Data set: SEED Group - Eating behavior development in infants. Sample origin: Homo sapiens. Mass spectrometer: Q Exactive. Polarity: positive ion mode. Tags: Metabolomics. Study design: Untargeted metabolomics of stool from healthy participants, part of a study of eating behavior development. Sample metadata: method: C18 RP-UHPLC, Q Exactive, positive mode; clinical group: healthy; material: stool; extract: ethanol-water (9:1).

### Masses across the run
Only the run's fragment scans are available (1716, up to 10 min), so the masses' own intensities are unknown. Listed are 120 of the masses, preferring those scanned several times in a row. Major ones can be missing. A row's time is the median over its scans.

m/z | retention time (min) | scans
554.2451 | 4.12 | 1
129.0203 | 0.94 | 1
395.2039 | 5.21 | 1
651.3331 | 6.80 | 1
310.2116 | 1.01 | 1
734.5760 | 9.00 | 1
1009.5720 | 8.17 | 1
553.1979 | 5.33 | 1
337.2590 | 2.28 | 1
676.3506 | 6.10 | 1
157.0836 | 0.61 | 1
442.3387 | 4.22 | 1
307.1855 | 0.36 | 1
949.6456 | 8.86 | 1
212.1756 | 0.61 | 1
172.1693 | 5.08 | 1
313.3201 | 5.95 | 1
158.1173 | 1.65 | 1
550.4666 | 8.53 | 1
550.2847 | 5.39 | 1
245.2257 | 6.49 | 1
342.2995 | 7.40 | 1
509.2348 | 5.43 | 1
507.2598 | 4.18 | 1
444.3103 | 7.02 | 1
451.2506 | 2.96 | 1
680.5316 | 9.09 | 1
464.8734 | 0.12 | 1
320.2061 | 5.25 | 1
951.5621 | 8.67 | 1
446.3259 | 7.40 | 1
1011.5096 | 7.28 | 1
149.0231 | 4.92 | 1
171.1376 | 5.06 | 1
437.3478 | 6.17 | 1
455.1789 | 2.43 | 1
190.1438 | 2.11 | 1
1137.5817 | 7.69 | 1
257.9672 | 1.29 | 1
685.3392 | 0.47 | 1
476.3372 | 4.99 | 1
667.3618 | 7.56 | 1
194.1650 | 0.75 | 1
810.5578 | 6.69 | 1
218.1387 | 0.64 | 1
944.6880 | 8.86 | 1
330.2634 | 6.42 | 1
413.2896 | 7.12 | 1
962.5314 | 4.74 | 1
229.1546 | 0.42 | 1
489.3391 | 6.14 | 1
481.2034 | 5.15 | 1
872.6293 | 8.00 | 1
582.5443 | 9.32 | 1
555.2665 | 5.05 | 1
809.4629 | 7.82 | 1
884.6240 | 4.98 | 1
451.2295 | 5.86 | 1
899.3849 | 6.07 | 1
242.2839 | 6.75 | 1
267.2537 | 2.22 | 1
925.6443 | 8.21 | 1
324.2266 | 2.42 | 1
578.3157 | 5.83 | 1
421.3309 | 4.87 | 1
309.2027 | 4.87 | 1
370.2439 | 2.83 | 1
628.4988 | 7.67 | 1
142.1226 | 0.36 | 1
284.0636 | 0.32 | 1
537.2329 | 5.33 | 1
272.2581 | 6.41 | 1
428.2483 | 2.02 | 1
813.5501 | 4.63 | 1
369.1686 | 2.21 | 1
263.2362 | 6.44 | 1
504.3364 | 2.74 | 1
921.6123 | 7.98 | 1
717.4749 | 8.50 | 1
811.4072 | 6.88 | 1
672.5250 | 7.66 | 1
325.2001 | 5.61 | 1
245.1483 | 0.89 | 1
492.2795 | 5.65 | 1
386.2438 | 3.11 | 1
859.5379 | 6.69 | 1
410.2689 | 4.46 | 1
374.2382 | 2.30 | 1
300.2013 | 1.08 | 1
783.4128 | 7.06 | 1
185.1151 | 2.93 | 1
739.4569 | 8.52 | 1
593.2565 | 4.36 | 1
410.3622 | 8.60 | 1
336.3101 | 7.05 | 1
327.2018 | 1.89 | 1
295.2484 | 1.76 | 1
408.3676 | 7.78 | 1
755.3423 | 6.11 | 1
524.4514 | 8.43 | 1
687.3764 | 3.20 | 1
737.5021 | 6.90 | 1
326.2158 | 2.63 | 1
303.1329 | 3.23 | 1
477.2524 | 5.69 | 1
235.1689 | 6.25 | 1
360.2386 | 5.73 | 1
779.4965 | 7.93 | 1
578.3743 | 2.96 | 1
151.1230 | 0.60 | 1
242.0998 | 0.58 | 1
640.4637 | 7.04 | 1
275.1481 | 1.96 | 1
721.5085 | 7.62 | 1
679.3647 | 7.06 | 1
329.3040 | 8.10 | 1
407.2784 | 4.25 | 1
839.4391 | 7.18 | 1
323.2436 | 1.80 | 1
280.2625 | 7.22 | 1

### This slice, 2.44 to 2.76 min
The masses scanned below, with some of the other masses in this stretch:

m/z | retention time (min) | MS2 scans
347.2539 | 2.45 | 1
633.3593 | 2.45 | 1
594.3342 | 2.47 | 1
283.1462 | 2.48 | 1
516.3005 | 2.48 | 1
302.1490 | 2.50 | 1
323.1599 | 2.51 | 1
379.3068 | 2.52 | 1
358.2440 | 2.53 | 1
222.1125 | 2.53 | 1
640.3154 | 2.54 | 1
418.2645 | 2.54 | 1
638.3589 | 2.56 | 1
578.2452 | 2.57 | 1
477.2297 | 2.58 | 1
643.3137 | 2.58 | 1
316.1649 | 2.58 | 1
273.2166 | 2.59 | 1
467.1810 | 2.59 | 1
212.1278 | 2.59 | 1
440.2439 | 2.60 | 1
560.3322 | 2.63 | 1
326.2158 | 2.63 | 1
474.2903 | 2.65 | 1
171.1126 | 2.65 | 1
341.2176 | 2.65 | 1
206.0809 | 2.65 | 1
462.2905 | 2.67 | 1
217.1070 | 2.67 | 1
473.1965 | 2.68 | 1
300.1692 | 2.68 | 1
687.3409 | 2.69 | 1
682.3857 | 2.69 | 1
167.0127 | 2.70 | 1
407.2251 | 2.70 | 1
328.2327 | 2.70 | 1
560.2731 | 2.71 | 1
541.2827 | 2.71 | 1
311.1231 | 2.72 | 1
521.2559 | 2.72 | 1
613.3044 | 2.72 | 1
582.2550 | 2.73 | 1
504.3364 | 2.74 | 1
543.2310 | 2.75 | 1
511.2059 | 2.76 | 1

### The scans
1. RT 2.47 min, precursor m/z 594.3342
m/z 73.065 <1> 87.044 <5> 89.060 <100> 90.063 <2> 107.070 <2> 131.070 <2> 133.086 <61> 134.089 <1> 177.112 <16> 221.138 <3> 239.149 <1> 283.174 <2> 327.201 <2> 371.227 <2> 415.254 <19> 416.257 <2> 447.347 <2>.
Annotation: C24H52NO15+; most likely C24H48O15 as [M+NH4]+. No structure assigned. Likely class: Organooxygen compounds.
Peak assignments: 87.044 C4H7O2+ | 89.060 C4H9O2+ | 177.112 C8H17O4+ | 415.254 C18H39O10+
Chance of each structure for C24H48O15 [M+NH4]+: OCCOCCOCCOCCOCCOCCOCCOCCOCCOC1OC(CO)C(O)C(O)C1O (in silico): 0.21 | not listed: 0.79

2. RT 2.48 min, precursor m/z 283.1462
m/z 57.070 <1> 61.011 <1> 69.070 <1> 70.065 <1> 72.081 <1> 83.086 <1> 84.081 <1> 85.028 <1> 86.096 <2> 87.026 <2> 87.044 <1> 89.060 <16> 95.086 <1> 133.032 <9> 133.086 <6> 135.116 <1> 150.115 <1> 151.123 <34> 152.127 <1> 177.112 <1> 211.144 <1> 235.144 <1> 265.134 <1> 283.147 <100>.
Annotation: By mass alone: 151.123 C9H15N2+, 89.060 C4H9O2+.

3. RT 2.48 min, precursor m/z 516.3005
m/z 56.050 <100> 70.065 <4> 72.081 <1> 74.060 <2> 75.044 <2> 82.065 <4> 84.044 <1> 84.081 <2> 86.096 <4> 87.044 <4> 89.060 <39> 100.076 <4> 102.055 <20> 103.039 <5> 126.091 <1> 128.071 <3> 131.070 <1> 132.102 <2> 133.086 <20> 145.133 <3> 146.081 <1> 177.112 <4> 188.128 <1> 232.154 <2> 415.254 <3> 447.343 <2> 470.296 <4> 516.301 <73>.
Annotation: C23H42N5O8+; most likely C23H41N5O8 as [M+H]+. No structure assigned. This scan alone may not settle the call.
Peak assignments: 56.050 C3H6N+ | 89.060 C4H9O2+ | 100.076 C5H10NO+ | 102.055 C4H8NO2+ | 103.039 C4H7O3+ | 177.112 C8H17O4+ | 516.301 C23H42N5O8+ precursor

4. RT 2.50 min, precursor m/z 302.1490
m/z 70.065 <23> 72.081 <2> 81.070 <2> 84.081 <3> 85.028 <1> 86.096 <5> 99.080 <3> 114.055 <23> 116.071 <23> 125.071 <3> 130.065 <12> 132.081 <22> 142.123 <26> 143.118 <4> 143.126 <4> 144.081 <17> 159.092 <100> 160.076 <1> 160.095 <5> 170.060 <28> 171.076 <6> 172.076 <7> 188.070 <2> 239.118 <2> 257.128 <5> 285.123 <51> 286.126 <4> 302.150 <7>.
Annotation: [M+H]+ of C16H19N3O3. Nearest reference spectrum trp-pro, NC(Cc1c[nH]c2ccccc12)C(=O)N1CCCC1C(=O)O; the fit is partial, so an isomer is as likely.
Peak assignments: 132.081 C9H10N+ | 144.081 C10H10N+ | 159.092 C10H11N2+ | 170.060 C11H8NO+ | 257.128 C15H17N2O2+ (loss of CH3NO) | 285.123 C16H17N2O3+ (loss of NH3) | 302.150 C16H20N3O3+ precursor

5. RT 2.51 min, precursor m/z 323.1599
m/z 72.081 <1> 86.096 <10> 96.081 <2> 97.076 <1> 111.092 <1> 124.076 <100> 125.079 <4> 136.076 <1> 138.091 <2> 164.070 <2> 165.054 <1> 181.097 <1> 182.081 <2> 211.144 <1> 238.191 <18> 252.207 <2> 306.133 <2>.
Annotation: Ion formula C16H23N2O5+; adduct and structure open.
Peak assignments: 86.096 C5H12N+ | 124.076 C7H10NO+

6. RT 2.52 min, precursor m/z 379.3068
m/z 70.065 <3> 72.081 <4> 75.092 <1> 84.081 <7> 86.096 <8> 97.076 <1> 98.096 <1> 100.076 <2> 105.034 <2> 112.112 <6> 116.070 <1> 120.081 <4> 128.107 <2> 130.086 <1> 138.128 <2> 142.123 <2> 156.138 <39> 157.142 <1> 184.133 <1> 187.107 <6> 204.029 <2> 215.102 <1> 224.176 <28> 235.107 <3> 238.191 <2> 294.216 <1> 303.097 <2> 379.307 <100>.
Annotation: By mass alone: 156.138 C9H18NO+, 138.128 C9H16N+, 120.081 C8H10N+, 112.112 C7H14N+, 100.076 C5H10NO+, 86.096 C5H12N+, 84.081 C5H10N+, 72.081 C4H10N+, 70.065 C4H8N+. Candidate ion formulas, none certain: C21H39N4O2+ 0.10.

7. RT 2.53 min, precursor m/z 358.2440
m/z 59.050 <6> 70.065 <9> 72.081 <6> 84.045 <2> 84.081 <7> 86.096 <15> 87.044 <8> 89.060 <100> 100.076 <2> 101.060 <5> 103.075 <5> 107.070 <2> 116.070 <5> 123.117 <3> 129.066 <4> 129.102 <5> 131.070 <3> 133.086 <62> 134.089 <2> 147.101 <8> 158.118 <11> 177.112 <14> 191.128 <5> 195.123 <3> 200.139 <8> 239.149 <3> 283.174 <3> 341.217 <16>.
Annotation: C15H36NO8+; most likely C15H32O8 as [M+NH4]+. No structure assigned. Likely class: Organooxygen compounds.
Peak assignments: 59.050 C3H7O+ | 87.044 C4H7O2+ | 89.060 C4H9O2+ | 101.060 C5H9O2+ | 103.075 C5H11O2+ | 147.101 C7H15O3+ | 158.118 C8H16NO2+ | 177.112 C8H17O4+ | 191.128 C9H19O4+ | 341.217 C15H33O8+ (loss of NH3)
Chance of each structure for C15H32O8 [M+NH4]+: COCCOCCOCCOCCOCCOCCOCCO: 0.24 | OCCCOCCOCCOCCOCCOCCOCCO: 0.21 | CC(O)COCCOCCOCCOCCOCCOCCO: 0.07 | not listed: 0.48

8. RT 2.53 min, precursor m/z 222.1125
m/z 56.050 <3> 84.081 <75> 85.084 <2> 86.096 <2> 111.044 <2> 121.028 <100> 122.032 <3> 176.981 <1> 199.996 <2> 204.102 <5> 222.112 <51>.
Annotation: C12H16NO3+; most likely C12H15NO3 as [M+H]+. No structure assigned.
Peak assignments: 84.081 C5H10N+ | 121.028 C7H5O2+ | 204.102 C12H14NO2+ (loss of H2O) | 222.112 C12H16NO3+ precursor
Chance of each structure for C12H15NO3 [M+H]+: O=C(c1cccc(O)c1)N1CCCC1CO: 0.26 | (3-hydroxyphenyl)-(3-hydroxypiperidin-1-yl)methanone, O=C(c1cccc(O)c1)N1CCCC(O)C1: 0.12 | not listed: 0.62

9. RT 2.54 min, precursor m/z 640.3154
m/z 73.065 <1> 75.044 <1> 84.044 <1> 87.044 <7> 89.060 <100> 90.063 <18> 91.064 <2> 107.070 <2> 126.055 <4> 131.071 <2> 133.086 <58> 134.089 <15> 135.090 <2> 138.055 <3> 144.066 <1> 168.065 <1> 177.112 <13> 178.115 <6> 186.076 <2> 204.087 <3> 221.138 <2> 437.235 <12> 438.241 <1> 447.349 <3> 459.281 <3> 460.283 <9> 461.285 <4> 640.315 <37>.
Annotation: C26H51NNaO15+; most likely C26H51NO15 as [M+Na]+. No structure assigned. Another ion of the same compound would help confirm this.
Peak assignments: 87.044 C4H7O2+ | 89.060 C4H9O2+ | 177.112 C8H17O4+ | 437.235 C18H38NaO10+ | 640.315 C26H51NNaO15+ precursor

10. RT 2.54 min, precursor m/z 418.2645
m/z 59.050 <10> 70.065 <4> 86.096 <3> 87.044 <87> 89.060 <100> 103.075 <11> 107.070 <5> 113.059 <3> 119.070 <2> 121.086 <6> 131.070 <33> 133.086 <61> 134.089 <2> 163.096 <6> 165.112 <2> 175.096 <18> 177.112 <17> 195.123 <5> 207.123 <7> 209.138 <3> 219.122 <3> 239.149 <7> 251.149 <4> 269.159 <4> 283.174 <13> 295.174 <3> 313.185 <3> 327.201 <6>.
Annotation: C17H40NO10+; most likely C17H36O10 as [M+NH4]+. No structure assigned.
Peak assignments: 59.050 C3H7O+ | 87.044 C4H7O2+ | 89.060 C4H9O2+ | 103.075 C5H11O2+ | 107.070 C4H11O3+ | 131.070 C6H11O3+ | 163.096 C7H15O4+ | 175.096 C8H15O4+ | 177.112 C8H17O4+ | 195.123 C8H19O5+ | 207.123 C9H19O5+ | 239.149 C10H23O6+ | 283.174 C12H27O7+ | 327.201 C14H31O8+ (loss of C3H9NO2)

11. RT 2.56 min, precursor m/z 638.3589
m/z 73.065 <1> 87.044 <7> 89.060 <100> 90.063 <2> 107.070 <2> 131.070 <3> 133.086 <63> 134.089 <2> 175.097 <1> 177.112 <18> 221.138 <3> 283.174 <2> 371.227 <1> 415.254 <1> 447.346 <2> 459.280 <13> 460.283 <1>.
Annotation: C26H56NO16+; most likely C26H52O16 as [M+NH4]+. No structure assigned.
Peak assignments: 87.044 C4H7O2+ | 89.060 C4H9O2+ | 177.112 C8H17O4+ | 459.280 C20H43O11+
Chance of each structure for C26H52O16 [M+NH4]+: OCCOCCOCCOCCOCCOCCOCCOCCOCCOCCOC1OC(CO)C(O)C(O)C1O (in silico): 0.18 | OCCOCCOCCOCCOCCOCCOCCOCCOCCOCCOCC1OC(O)C(O)C(O)C1O: 0.04 | not listed: 0.78

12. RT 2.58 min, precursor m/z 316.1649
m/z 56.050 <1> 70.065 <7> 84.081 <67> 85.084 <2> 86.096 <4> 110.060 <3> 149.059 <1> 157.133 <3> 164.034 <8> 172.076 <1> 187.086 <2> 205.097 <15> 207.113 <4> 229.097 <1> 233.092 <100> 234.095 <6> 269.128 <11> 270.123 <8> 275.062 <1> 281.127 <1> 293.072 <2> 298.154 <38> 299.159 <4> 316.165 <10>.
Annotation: C17H22N3O3+; most likely C17H21N3O3 as [M+H]+. No structure assigned.
Peak assignments: 70.065 C4H8N+ | 84.081 C5H10N+ | 86.096 C5H12N+ | 164.034 C8H6NO3+ | 205.097 C11H13N2O2+ | 207.113 C11H15N2O2+ | 233.092 C12H13N2O3+ (loss of C5H9N) | 269.128 C16H17N2O2+ (loss of CH5NO) | 270.123 C15H16N3O2+ (loss of C2H6O) | 298.154 C17H20N3O2+ (loss of H2O) | 316.165 C17H22N3O3+ precursor

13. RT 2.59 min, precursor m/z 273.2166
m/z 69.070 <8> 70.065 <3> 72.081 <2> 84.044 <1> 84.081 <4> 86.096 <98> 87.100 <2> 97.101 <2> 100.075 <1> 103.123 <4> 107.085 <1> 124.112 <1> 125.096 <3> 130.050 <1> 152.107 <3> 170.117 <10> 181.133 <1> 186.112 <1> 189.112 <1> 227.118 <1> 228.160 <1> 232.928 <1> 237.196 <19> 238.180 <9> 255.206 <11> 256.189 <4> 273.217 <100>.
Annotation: C14H29N2O3+; most likely C14H28N2O3 as [M+H]+. No structure assigned.
Peak assignments: 69.070 C5H9+ | 86.096 C5H12N+ | 103.123 C5H15N2+ | 170.117 C9H16NO2+ | 237.196 C14H25N2O+ (loss of 2 H2O) | 238.180 C14H24NO2+ (loss of H2O + NH3) | 255.206 C14H27N2O2+ (loss of H2O) | 273.217 C14H29N2O3+ precursor
Chance of each structure for C14H28N2O3 [M+H]+: NCCCCCNC(=O)CCCCCCCC(=O)O (in silico): 0.20 | not listed: 0.80

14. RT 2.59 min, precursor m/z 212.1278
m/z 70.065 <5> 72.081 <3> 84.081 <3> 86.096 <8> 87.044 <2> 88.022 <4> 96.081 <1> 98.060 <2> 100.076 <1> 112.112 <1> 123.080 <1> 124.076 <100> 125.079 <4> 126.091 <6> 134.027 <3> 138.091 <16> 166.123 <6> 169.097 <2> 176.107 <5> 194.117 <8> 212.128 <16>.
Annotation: Ion formula C11H18NO3+; adduct and structure open.
Peak assignments: 70.065 C4H8N+ | 86.096 C5H12N+ | 124.076 C7H10NO+ (loss of C4H8O2) | 126.091 C7H12NO+ (loss of C4H6O2) | 138.091 C8H12NO+ (loss of C3H6O2) | 166.123 C10H16NO+ (loss of CH2O2) | 176.107 C11H14NO+ (loss of 2 H2O) | 194.117 C11H16NO2+ (loss of H2O) | 212.128 C11H18NO3+ precursor

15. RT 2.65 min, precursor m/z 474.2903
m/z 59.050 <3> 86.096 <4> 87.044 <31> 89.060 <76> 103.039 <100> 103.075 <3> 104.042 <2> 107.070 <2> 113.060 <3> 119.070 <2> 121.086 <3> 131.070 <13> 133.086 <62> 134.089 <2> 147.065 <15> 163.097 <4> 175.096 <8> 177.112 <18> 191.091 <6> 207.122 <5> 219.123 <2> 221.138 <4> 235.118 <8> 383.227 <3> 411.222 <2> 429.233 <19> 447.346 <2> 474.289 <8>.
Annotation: C20H44NO11+; most likely C20H40O11 as [M+NH4]+. No structure assigned.
Peak assignments: 87.044 C4H7O2+ | 89.060 C4H9O2+ | 103.039 C4H7O3+ | 131.070 C6H11O3+ | 147.065 C6H11O4+ | 175.096 C8H15O4+ | 177.112 C8H17O4+ | 191.091 C8H15O5+ | 207.122 C9H19O5+ | 235.118 C10H19O6+ | 429.233 C18H37O11+ (loss of C2H7N) | 474.289 C20H44NO11+ precursor
Chance of each structure for C20H40O11 [M+NH4]+: CCOC(=O)COCCOCCOCCOCCOCCOCCOCCOCCO (in silico): 0.19 | not listed: 0.81

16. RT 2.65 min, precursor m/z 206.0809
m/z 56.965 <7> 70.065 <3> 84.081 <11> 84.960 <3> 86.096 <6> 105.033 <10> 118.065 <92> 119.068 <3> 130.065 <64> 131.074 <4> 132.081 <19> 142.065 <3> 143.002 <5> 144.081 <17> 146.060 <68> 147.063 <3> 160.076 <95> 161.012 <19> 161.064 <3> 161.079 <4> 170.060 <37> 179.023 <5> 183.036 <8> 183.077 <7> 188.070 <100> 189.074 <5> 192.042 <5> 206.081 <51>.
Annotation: [M+H]+, C11H11NO3, O=C(O)C(O)Cc1c[nH]c2ccccc12, Indolelactic acid [level 2] Stereochemistry is not determined.
Peak assignments: 118.065 C8H8N+ (*c1c[nH]c2ccccc12) | 130.065 C9H8N+ indolylmethyl (quinolinium) | 132.081 C9H10N+ (*Cc1c[nH]c2ccccc12) | 142.065 C10H8N+ (loss of CH2O2 + H2O) | 144.081 C10H10N+ (loss of CH2O3) | 146.060 C9H8NO+ (loss of C2H4O2) | 160.076 C10H10NO+ (loss of CH2O2) | 170.060 C11H8NO+ (loss of 2 H2O) | 188.070 C11H10NO2+ (loss of H2O) | 206.081 C11H12NO3+ precursor

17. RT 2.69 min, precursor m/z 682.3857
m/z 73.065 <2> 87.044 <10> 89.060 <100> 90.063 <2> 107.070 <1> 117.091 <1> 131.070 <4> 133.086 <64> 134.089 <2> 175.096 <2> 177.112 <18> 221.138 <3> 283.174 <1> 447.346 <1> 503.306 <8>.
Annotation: C28H60NO17+; most likely C28H56O17 as [M+NH4]+. No structure assigned.
Peak assignments: 87.044 C4H7O2+ | 89.060 C4H9O2+ | 177.112 C8H17O4+ | 503.306 C22H47O12+
Chance of each structure for C28H56O17 [M+NH4]+: OCCOCCOCCOCCOCCOCCOCCOCCOCCOCCOCCOC1OC(CO)C(O)C(O)C1O (in silico): 0.16 | not listed: 0.84

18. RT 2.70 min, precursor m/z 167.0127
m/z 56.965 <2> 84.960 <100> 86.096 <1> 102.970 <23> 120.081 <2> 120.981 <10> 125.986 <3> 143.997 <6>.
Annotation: Reads as inorganic or metal-containing ion.

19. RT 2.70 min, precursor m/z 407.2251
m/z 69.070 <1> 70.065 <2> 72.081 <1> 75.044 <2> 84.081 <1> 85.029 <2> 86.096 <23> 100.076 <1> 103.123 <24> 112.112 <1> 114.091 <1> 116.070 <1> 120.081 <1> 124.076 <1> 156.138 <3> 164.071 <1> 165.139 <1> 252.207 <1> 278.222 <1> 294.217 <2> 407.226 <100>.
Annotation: C18H32N4NaO5+; most likely C18H32N4O5 as [M+Na]+. No structure assigned. Another ion of the same compound would help confirm this.
Peak assignments: 70.065 C4H8N+ | 72.081 C4H10N+ | 75.044 C3H7O2+ | 84.081 C5H10N+ | 85.029 C4H5O2+ | 86.096 C5H12N+ | 103.123 C5H15N2+ | 114.091 C6H12NO+ | 156.138 C9H18NO+ | 252.207 C14H26N3O+ | 294.217 C16H28N3O2+ | 407.226 C18H32N4NaO5+ precursor

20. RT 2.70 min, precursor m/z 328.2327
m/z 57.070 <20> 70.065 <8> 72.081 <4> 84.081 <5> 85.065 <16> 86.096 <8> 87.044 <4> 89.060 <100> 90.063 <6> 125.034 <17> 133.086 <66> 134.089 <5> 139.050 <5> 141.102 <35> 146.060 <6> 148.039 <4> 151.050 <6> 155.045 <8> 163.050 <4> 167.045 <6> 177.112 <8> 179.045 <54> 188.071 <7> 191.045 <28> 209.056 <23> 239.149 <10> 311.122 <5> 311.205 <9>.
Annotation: Tentatively CCOCCOCCOCCOCCOCCOCCO (C14H30O7, [M+NH4]+). Likely class: Organooxygen compounds. This scan alone may not settle the call.
Peak assignments: 57.070 C4H9+ | 85.065 C5H9O+ | 87.044 C4H7O2+ | 89.060 C4H9O2+ | 177.112 C8H17O4+ | 239.149 C10H23O6+ (loss of C4H11NO) | 311.205 C14H31O7+ (loss of NH3)
Chance of each structure for C14H30O7 [M+NH4]+: CCOCCOCCOCCOCCOCCOCCO: 0.57 | not listed: 0.43

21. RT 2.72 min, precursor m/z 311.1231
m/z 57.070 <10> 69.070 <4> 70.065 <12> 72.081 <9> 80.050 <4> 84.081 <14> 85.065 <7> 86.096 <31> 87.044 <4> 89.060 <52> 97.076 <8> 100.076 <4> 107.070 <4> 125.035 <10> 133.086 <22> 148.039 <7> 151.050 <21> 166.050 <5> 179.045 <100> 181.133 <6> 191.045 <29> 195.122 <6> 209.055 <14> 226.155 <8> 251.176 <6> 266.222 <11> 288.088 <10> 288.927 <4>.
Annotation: Ion formula C14H19N2O6+; adduct and structure open.
Peak assignments: 57.070 C4H9+ | 69.070 C5H9+ | 70.065 C4H8N+ | 72.081 C4H10N+ | 80.050 C5H6N+ | 84.081 C5H10N+ | 85.065 C5H9O+ | 86.096 C5H12N+ | 87.044 C4H7O2+ | 89.060 C4H9O2+ | 97.076 C5H9N2+ | 100.076 C5H10NO+ | 107.070 C4H11O3+ | 125.035 C5H5N2O2+ | 148.039 C8H6NO2+ | 151.050 C7H7N2O2+ | 166.050 C8H8NO3+ | 179.045 C8H7N2O3+ | 181.133 C10H17N2O+ | 191.045 C9H7N2O3+ | 209.055 C9H9N2O4+

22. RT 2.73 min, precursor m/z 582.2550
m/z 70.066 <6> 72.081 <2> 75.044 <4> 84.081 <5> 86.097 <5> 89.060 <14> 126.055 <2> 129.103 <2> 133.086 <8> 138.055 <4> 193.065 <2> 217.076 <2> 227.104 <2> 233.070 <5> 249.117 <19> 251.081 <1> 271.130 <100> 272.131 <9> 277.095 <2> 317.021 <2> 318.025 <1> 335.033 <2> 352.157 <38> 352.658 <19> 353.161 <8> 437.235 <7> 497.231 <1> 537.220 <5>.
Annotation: By mass alone: 89.060 C4H9O2+, 86.097 C5H12N+, 84.081 C5H10N+, 70.066 C4H8N+.

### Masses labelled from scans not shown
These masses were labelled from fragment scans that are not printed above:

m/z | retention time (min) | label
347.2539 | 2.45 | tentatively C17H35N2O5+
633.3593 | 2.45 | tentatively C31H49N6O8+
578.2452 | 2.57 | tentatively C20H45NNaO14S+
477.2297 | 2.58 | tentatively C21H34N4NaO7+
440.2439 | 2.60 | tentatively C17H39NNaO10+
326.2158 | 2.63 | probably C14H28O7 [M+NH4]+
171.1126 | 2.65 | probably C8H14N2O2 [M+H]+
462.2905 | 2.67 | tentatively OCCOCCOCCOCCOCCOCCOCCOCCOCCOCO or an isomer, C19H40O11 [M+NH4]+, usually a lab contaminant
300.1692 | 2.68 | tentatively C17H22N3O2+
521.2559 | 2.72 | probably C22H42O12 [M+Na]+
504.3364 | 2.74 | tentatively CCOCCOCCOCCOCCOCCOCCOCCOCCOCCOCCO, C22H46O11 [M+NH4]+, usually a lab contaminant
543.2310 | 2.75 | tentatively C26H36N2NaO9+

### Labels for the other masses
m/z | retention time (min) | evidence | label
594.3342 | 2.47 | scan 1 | probably C24H48O15 [M+NH4]+, in a PEG-type series, so probably a contaminant
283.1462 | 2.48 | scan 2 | unassigned
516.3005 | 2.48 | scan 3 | probably C23H41N5O8 [M+H]+
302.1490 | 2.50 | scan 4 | tentatively trp-pro or an isomer, C16H19N3O3 [M+H]+
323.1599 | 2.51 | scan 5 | C16H23N2O5+
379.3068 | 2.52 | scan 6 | unassigned
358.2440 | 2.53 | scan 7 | probably C15H32O8 [M+NH4]+, in a PEG-type series, so probably a contaminant
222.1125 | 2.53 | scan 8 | probably C12H15NO3 [M+H]+
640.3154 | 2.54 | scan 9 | probably C26H51NO15 [M+Na]+
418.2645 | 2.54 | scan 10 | probably C17H36O10 [M+NH4]+, in a PEG-type series, so probably a contaminant
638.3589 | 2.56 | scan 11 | probably C26H52O16 [M+NH4]+, in a PEG-type series, so probably a contaminant
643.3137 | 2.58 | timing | probably [M+Na]+ of the molecule that gives 638.3589 (C26H52O16), in a PEG-type series, so probably a contaminant
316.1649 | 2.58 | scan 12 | probably C17H21N3O3 [M+H]+
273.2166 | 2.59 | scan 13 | probably C14H28N2O3 [M+H]+
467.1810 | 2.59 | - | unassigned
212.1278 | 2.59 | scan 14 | C11H18NO3+
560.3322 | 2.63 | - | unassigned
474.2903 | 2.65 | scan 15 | probably C20H40O11 [M+NH4]+
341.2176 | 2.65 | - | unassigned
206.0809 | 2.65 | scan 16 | putatively Indolelactic acid, C11H11NO3 [M+H]+
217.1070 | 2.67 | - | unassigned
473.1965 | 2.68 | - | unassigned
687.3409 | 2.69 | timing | probably [M+Na]+ of the molecule that gives 682.3857 (C28H56O17), in a PEG-type series, so probably a contaminant
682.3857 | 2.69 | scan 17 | probably C28H56O17 [M+NH4]+, in a PEG-type series, so probably a contaminant
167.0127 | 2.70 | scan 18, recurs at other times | probably an inorganic or metal-containing ion (perhaps background, or a peak's tail)
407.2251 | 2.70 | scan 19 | probably C18H32N4O5 [M+Na]+
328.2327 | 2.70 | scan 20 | tentatively CCOCCOCCOCCOCCOCCOCCO, C14H30O7 [M+NH4]+, usually a lab contaminant
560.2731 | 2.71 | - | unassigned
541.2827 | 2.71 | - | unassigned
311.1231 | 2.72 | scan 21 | C14H19N2O6+
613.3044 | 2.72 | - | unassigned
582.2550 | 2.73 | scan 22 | unassigned
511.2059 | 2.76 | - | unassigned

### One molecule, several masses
- At 2.56 min, 2 masses probably come from one molecule, C26H52O16, in a PEG-type series, so probably a contaminant: 638.3589 [M+NH4]+ and 643.3137 [M+Na]+.
- At 2.69 min, 2 masses probably come from one molecule, C28H56O17, in a PEG-type series, so probably a contaminant: 682.3857 [M+NH4]+ and 687.3409 [M+Na]+.